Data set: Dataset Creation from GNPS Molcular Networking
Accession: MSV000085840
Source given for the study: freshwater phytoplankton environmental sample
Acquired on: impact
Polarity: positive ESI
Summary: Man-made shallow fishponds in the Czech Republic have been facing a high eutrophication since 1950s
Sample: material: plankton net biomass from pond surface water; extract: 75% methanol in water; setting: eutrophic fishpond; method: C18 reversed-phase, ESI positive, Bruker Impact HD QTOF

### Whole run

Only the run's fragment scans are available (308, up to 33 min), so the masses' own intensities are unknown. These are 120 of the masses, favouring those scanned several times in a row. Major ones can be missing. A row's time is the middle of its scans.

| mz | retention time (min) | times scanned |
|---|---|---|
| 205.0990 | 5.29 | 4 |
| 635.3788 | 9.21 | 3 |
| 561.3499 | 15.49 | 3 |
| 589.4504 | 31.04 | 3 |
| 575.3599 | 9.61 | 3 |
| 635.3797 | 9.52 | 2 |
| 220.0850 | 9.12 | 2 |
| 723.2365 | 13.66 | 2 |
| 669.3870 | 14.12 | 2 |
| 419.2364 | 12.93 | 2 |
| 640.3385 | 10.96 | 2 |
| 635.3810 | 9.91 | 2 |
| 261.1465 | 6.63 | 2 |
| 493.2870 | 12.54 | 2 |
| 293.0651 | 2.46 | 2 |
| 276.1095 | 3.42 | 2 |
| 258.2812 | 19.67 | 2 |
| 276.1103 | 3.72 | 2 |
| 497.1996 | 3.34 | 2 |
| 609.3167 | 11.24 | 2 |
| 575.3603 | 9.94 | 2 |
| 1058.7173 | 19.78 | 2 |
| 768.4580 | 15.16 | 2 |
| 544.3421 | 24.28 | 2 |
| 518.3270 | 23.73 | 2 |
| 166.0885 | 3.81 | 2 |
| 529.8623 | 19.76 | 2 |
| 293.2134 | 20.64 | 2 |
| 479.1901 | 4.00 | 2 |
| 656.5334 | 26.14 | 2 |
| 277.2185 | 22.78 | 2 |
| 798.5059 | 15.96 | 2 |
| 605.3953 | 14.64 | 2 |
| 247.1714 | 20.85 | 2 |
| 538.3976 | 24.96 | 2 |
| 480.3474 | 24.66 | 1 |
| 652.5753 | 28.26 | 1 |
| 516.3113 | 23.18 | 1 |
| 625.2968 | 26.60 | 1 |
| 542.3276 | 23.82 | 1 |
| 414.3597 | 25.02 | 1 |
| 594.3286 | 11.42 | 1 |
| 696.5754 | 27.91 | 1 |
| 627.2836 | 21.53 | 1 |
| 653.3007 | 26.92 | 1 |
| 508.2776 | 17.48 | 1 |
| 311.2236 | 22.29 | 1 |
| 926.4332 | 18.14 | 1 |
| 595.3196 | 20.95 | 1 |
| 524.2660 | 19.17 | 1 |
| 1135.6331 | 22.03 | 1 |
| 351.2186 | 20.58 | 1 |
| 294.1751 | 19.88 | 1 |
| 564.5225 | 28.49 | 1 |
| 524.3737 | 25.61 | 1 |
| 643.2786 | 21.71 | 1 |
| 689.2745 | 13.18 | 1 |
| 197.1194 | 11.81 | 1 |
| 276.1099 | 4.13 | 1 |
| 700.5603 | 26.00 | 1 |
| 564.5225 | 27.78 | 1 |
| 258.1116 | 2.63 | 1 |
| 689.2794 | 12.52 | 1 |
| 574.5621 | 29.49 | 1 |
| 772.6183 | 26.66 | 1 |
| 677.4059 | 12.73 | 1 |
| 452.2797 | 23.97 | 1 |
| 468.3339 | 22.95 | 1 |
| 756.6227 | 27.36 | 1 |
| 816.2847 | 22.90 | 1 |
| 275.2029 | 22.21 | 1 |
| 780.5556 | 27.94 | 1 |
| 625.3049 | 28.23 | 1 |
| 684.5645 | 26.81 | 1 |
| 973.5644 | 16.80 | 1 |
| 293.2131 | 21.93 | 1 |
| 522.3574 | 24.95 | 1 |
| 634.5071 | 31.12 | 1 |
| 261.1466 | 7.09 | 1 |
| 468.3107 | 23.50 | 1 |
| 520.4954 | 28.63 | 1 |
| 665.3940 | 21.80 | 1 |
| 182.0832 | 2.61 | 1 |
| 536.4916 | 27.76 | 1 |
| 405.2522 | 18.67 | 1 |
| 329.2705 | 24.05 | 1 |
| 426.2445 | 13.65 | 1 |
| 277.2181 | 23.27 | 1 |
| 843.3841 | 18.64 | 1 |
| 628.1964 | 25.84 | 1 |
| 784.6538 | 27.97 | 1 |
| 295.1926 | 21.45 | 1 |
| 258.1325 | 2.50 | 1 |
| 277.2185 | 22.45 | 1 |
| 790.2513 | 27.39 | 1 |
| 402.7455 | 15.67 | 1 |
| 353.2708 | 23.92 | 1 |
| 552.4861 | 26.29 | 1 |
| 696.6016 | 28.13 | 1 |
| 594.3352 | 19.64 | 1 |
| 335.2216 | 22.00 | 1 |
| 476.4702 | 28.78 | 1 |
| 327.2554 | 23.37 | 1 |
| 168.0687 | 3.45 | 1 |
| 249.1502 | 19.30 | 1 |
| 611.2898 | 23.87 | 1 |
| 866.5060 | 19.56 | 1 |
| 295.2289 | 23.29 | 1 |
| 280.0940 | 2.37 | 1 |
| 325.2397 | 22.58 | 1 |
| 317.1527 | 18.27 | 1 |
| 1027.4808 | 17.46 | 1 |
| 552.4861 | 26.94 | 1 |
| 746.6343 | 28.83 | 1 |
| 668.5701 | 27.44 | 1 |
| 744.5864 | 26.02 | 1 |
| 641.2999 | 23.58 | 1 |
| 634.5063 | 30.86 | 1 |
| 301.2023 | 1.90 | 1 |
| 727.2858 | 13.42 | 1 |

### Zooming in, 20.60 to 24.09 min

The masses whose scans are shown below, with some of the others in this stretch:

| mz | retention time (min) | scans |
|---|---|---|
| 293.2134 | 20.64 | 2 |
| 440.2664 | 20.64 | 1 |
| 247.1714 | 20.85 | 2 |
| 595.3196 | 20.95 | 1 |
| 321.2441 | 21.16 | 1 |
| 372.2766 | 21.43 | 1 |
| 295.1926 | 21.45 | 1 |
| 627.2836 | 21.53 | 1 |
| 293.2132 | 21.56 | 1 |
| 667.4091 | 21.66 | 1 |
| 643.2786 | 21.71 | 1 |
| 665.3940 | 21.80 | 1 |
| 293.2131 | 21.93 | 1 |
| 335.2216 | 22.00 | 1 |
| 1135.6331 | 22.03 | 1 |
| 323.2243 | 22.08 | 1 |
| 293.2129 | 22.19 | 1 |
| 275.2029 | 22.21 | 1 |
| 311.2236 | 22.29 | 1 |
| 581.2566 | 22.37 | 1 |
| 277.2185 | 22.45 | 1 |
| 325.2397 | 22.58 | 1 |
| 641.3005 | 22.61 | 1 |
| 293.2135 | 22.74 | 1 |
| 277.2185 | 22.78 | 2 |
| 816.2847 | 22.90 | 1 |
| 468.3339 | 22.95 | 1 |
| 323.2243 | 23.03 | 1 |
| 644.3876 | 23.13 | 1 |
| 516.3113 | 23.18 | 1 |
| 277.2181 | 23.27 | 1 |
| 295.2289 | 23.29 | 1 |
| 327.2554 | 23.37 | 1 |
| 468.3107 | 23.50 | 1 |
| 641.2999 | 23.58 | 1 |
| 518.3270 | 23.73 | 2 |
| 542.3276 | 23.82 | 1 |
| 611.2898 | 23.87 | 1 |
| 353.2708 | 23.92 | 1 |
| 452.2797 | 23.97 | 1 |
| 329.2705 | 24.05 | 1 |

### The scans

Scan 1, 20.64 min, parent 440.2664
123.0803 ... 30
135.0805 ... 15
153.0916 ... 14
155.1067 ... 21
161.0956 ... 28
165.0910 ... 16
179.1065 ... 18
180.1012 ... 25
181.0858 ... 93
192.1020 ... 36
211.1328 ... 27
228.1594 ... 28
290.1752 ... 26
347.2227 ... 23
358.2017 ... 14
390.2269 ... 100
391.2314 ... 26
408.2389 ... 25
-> Best ion formula, uncertain: C23H38NO7+. Likely class: Prenol lipids.

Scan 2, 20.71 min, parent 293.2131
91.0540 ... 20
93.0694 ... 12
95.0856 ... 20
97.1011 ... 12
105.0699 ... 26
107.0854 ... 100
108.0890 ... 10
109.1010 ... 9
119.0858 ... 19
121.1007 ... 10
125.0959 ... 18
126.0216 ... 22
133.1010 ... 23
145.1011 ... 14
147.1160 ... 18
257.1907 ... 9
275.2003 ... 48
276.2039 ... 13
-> Composition C18H29O3+; not identified further.

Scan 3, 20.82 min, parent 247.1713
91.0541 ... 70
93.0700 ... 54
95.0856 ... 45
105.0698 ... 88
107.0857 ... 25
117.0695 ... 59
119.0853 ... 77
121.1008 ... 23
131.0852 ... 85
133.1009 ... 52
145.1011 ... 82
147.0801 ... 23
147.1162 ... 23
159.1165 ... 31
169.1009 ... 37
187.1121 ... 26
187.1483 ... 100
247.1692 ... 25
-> Composition C16H23O2+; not identified further.

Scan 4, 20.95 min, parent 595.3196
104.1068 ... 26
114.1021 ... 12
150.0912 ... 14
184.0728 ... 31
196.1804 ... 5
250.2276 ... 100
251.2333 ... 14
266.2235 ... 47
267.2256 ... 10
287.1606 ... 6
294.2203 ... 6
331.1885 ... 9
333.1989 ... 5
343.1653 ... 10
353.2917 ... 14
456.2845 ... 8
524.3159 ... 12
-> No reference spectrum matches. No confident formula. By mass alone: 150.0912 C9H12NO+, 114.1021 C5H12N3+, 104.1068 C5H14NO+.

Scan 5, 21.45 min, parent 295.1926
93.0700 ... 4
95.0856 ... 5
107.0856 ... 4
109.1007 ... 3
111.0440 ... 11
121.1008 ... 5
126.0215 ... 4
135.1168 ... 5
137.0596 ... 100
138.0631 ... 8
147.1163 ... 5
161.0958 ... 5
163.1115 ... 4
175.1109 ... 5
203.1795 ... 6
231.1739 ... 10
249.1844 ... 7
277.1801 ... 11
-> Composition C17H27O4+; not identified further.

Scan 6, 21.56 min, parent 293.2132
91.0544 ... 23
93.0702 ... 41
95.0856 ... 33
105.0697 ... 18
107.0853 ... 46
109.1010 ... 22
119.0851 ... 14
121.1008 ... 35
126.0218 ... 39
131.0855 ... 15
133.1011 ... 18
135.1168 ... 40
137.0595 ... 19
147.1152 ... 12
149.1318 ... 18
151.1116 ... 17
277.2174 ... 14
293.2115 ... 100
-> Composition C18H29O3+; not identified further. Likely class: Fatty Acyls.

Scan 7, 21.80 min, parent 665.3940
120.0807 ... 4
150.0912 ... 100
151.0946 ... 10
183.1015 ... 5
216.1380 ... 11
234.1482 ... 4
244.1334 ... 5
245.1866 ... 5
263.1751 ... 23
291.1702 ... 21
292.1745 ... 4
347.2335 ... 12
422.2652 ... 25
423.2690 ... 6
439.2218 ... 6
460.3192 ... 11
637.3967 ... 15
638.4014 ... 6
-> Likely formula C37H52N4O7 ([M+H]+, ion C37H53N4O7+). Likely class: Peptidomimetics.

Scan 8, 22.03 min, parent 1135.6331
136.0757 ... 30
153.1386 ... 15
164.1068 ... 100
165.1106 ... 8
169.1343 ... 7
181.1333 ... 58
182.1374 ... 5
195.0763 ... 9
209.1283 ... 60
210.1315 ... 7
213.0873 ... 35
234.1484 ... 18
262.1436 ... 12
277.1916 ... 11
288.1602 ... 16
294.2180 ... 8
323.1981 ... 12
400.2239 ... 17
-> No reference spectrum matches. No confident formula. By mass alone: 169.1343 C9H17N2O+, 153.1386 C9H17N2+, 136.0757 C8H10NO+.

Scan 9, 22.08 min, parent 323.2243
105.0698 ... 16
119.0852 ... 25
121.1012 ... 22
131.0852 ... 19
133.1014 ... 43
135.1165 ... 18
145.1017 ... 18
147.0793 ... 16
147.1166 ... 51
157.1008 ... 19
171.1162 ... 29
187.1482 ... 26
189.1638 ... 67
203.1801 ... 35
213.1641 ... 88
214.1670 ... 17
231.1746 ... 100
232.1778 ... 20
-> Composition C19H31O4+; not identified further.

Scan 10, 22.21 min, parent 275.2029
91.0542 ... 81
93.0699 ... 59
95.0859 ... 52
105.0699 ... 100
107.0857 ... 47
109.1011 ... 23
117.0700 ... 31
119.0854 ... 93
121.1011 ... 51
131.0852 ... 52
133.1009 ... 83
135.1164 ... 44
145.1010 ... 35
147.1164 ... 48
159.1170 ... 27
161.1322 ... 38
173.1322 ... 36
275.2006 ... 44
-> Composition C18H27O2+; not identified further. Likely class: Fatty Acyls.

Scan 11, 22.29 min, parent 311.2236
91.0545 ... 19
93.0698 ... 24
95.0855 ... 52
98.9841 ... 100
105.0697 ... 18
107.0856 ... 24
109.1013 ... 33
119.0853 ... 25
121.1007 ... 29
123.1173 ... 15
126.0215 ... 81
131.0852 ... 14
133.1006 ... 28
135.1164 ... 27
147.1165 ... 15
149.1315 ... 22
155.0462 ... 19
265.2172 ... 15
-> Best ion formula, uncertain: C18H31O4+.

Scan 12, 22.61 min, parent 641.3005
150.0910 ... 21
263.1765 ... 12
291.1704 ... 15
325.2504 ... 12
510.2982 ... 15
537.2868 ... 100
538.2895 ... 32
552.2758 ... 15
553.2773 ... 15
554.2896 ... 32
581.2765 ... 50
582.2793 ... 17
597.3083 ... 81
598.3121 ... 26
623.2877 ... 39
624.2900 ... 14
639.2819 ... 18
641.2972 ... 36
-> Likely formula C36H40N4O7 ([M+H]+, ion C36H41N4O7+).

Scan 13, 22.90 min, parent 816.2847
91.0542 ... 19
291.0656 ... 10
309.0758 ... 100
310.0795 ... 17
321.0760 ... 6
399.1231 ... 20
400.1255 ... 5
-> Best ion formula, uncertain: C50H42NO10+.
Ranked candidates for C50H38O10 [M+NH4]+:
- O=C(Cc1ccccc1)Oc1c(OC(=O)Cc2ccccc2)c(-c2ccc(O)cc2)c(OC(=O)Cc2ccccc2)c(OC(=O)Cc2ccccc2)c1-c1ccc(O)cc1 0.45
- other 0.55

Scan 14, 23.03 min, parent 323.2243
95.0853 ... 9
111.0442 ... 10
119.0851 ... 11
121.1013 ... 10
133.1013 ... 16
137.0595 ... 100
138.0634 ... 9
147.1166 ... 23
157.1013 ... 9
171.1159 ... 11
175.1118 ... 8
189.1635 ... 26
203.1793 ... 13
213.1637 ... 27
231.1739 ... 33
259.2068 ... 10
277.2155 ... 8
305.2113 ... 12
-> Likely formula C19H30O4 ([M+H]+, ion C19H31O4+).

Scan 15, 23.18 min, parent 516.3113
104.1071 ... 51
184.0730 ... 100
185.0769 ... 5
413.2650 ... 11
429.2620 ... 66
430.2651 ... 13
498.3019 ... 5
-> LPC 18:4, C26H46NO7P, [M+H]+; lysophosphatidylcholine by its class-specific fragments.

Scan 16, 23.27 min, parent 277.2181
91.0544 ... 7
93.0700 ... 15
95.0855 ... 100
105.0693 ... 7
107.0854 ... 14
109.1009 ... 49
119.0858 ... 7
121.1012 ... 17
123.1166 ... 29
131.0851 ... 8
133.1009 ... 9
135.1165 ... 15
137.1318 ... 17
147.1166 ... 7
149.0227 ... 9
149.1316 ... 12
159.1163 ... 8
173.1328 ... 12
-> Composition C18H29O2+; not identified further.

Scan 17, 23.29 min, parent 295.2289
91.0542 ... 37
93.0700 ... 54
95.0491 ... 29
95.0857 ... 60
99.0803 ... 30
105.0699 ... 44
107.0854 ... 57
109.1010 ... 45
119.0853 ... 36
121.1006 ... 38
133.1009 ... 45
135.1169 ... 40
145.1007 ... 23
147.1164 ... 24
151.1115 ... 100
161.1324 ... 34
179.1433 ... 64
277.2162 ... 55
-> C18H30O3, [M+H]+: FA 18:3;O or an isomer (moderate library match). Only the carbons, unsaturation and extra oxygens of the chain are known. (fatty acid)

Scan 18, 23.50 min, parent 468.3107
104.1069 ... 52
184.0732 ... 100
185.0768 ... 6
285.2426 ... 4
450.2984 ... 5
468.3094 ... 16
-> [M+H]+ of LPC 14:0, C22H46NO7P (rule-based lipid annotation).

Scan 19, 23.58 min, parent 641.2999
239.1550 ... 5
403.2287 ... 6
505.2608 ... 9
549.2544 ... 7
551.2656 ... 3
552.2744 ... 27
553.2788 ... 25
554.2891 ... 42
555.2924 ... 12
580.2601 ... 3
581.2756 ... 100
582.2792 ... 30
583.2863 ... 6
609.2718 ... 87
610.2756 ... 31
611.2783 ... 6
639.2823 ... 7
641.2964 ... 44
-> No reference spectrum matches. No confident formula. Precursor loses CH4O to 609.2718, C2H4O2 to 581.2756.

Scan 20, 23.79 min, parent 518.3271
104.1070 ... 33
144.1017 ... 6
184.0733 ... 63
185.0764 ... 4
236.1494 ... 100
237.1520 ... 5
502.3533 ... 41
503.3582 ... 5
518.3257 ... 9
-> Lipid: LPC 18:3 (C26H48NO7P, [M+H]+).

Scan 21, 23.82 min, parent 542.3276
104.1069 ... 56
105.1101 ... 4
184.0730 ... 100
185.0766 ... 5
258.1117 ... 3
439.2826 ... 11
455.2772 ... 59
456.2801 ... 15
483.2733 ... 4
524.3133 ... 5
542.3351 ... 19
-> lysophosphatidylcholine; LPC 20:5; C28H48NO7P; [M+H]+.

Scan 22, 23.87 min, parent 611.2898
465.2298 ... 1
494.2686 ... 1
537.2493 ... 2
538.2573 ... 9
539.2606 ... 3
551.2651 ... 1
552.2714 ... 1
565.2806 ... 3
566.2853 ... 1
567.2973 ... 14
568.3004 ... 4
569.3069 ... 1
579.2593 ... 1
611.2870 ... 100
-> Likely formula C35H38N4O6 ([M+H]+, ion C35H39N4O6+). Likely class: Tetrapyrroles and derivatives.

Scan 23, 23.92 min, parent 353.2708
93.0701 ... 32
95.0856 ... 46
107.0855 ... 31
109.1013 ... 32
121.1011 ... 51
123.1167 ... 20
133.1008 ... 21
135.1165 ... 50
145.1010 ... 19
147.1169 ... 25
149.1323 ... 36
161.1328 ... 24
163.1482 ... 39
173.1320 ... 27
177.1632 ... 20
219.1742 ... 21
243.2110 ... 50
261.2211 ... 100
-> Tentatively the lipid MG 18:3 (C21H36O4, [M+H]+).

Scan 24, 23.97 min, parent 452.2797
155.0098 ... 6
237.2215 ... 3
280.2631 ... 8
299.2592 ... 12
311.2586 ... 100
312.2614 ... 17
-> lysophosphatidylethanolamine; LPE 16:1; C21H42NO7P; [M+H]+.

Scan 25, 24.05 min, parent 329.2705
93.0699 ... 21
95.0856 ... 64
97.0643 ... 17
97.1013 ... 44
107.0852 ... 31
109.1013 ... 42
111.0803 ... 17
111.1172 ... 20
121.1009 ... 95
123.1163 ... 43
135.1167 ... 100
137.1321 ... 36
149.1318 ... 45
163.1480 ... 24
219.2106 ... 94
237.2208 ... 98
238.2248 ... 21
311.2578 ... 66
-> Likely formula C19H36O4 ([M+H]+, ion C19H37O4+). Likely class: Glycerolipids.

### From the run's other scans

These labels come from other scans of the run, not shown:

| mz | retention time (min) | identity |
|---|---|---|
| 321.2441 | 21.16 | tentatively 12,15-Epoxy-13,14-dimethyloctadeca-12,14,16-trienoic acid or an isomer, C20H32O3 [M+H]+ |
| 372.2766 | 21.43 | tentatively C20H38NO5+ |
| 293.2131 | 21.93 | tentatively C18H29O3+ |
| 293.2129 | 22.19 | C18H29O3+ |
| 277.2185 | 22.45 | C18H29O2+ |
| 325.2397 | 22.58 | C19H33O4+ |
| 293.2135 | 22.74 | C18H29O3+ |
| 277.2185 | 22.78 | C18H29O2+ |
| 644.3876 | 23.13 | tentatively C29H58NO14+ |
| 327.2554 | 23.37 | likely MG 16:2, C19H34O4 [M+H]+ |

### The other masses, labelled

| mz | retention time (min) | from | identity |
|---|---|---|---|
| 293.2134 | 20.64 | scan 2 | C18H29O3+ |
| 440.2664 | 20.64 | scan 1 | tentatively C23H38NO7+ |
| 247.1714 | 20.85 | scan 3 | C16H23O2+ |
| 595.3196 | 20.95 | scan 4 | unknown |
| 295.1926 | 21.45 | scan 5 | C17H27O4+ |
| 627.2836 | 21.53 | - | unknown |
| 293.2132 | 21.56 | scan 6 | C18H29O3+ |
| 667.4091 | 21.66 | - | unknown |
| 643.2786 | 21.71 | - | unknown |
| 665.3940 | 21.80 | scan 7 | probably C37H52N4O7 [M+H]+ |
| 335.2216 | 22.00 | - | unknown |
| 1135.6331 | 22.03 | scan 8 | unknown |
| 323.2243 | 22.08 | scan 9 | C19H31O4+ |
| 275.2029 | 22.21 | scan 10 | C18H27O2+ |
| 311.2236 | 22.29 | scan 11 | tentatively C18H31O4+ |
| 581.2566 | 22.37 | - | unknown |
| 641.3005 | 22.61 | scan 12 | probably C36H40N4O7 [M+H]+ |
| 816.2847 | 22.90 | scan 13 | tentatively C50H42NO10+ |
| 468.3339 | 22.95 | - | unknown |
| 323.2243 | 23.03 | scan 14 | probably C19H30O4 [M+H]+ |
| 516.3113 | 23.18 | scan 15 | LPC 18:4, C26H46NO7P [M+H]+ |
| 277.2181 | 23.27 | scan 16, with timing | probably [M+H-H2O]+ of the molecule that gives 295.2289 (tentatively FA 18:3;O or an isomer) |
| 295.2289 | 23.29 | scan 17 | tentatively FA 18:3;O or an isomer, C18H30O3 [M+H]+ |
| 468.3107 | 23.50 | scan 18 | LPC 14:0, C22H46NO7P [M+H]+ |
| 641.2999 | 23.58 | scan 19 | unknown |
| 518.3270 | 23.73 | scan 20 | LPC 18:3, C26H48NO7P [M+H]+ |
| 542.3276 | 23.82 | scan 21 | LPC 20:5, C28H48NO7P [M+H]+ |
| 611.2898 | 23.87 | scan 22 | probably C35H38N4O6 [M+H]+ |
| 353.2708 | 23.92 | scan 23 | tentatively MG 18:3, C21H36O4 [M+H]+ |
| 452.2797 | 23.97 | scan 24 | LPE 16:1, C21H42NO7P [M+H]+ |
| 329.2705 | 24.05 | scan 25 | probably C19H36O4 [M+H]+ |

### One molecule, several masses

- At 23.29 min, 2 masses probably come from one molecule, tentatively FA 18:3;O or an isomer (C18H30O3): 295.2289 [M+H]+ and 277.2181 [M+H-H2O]+.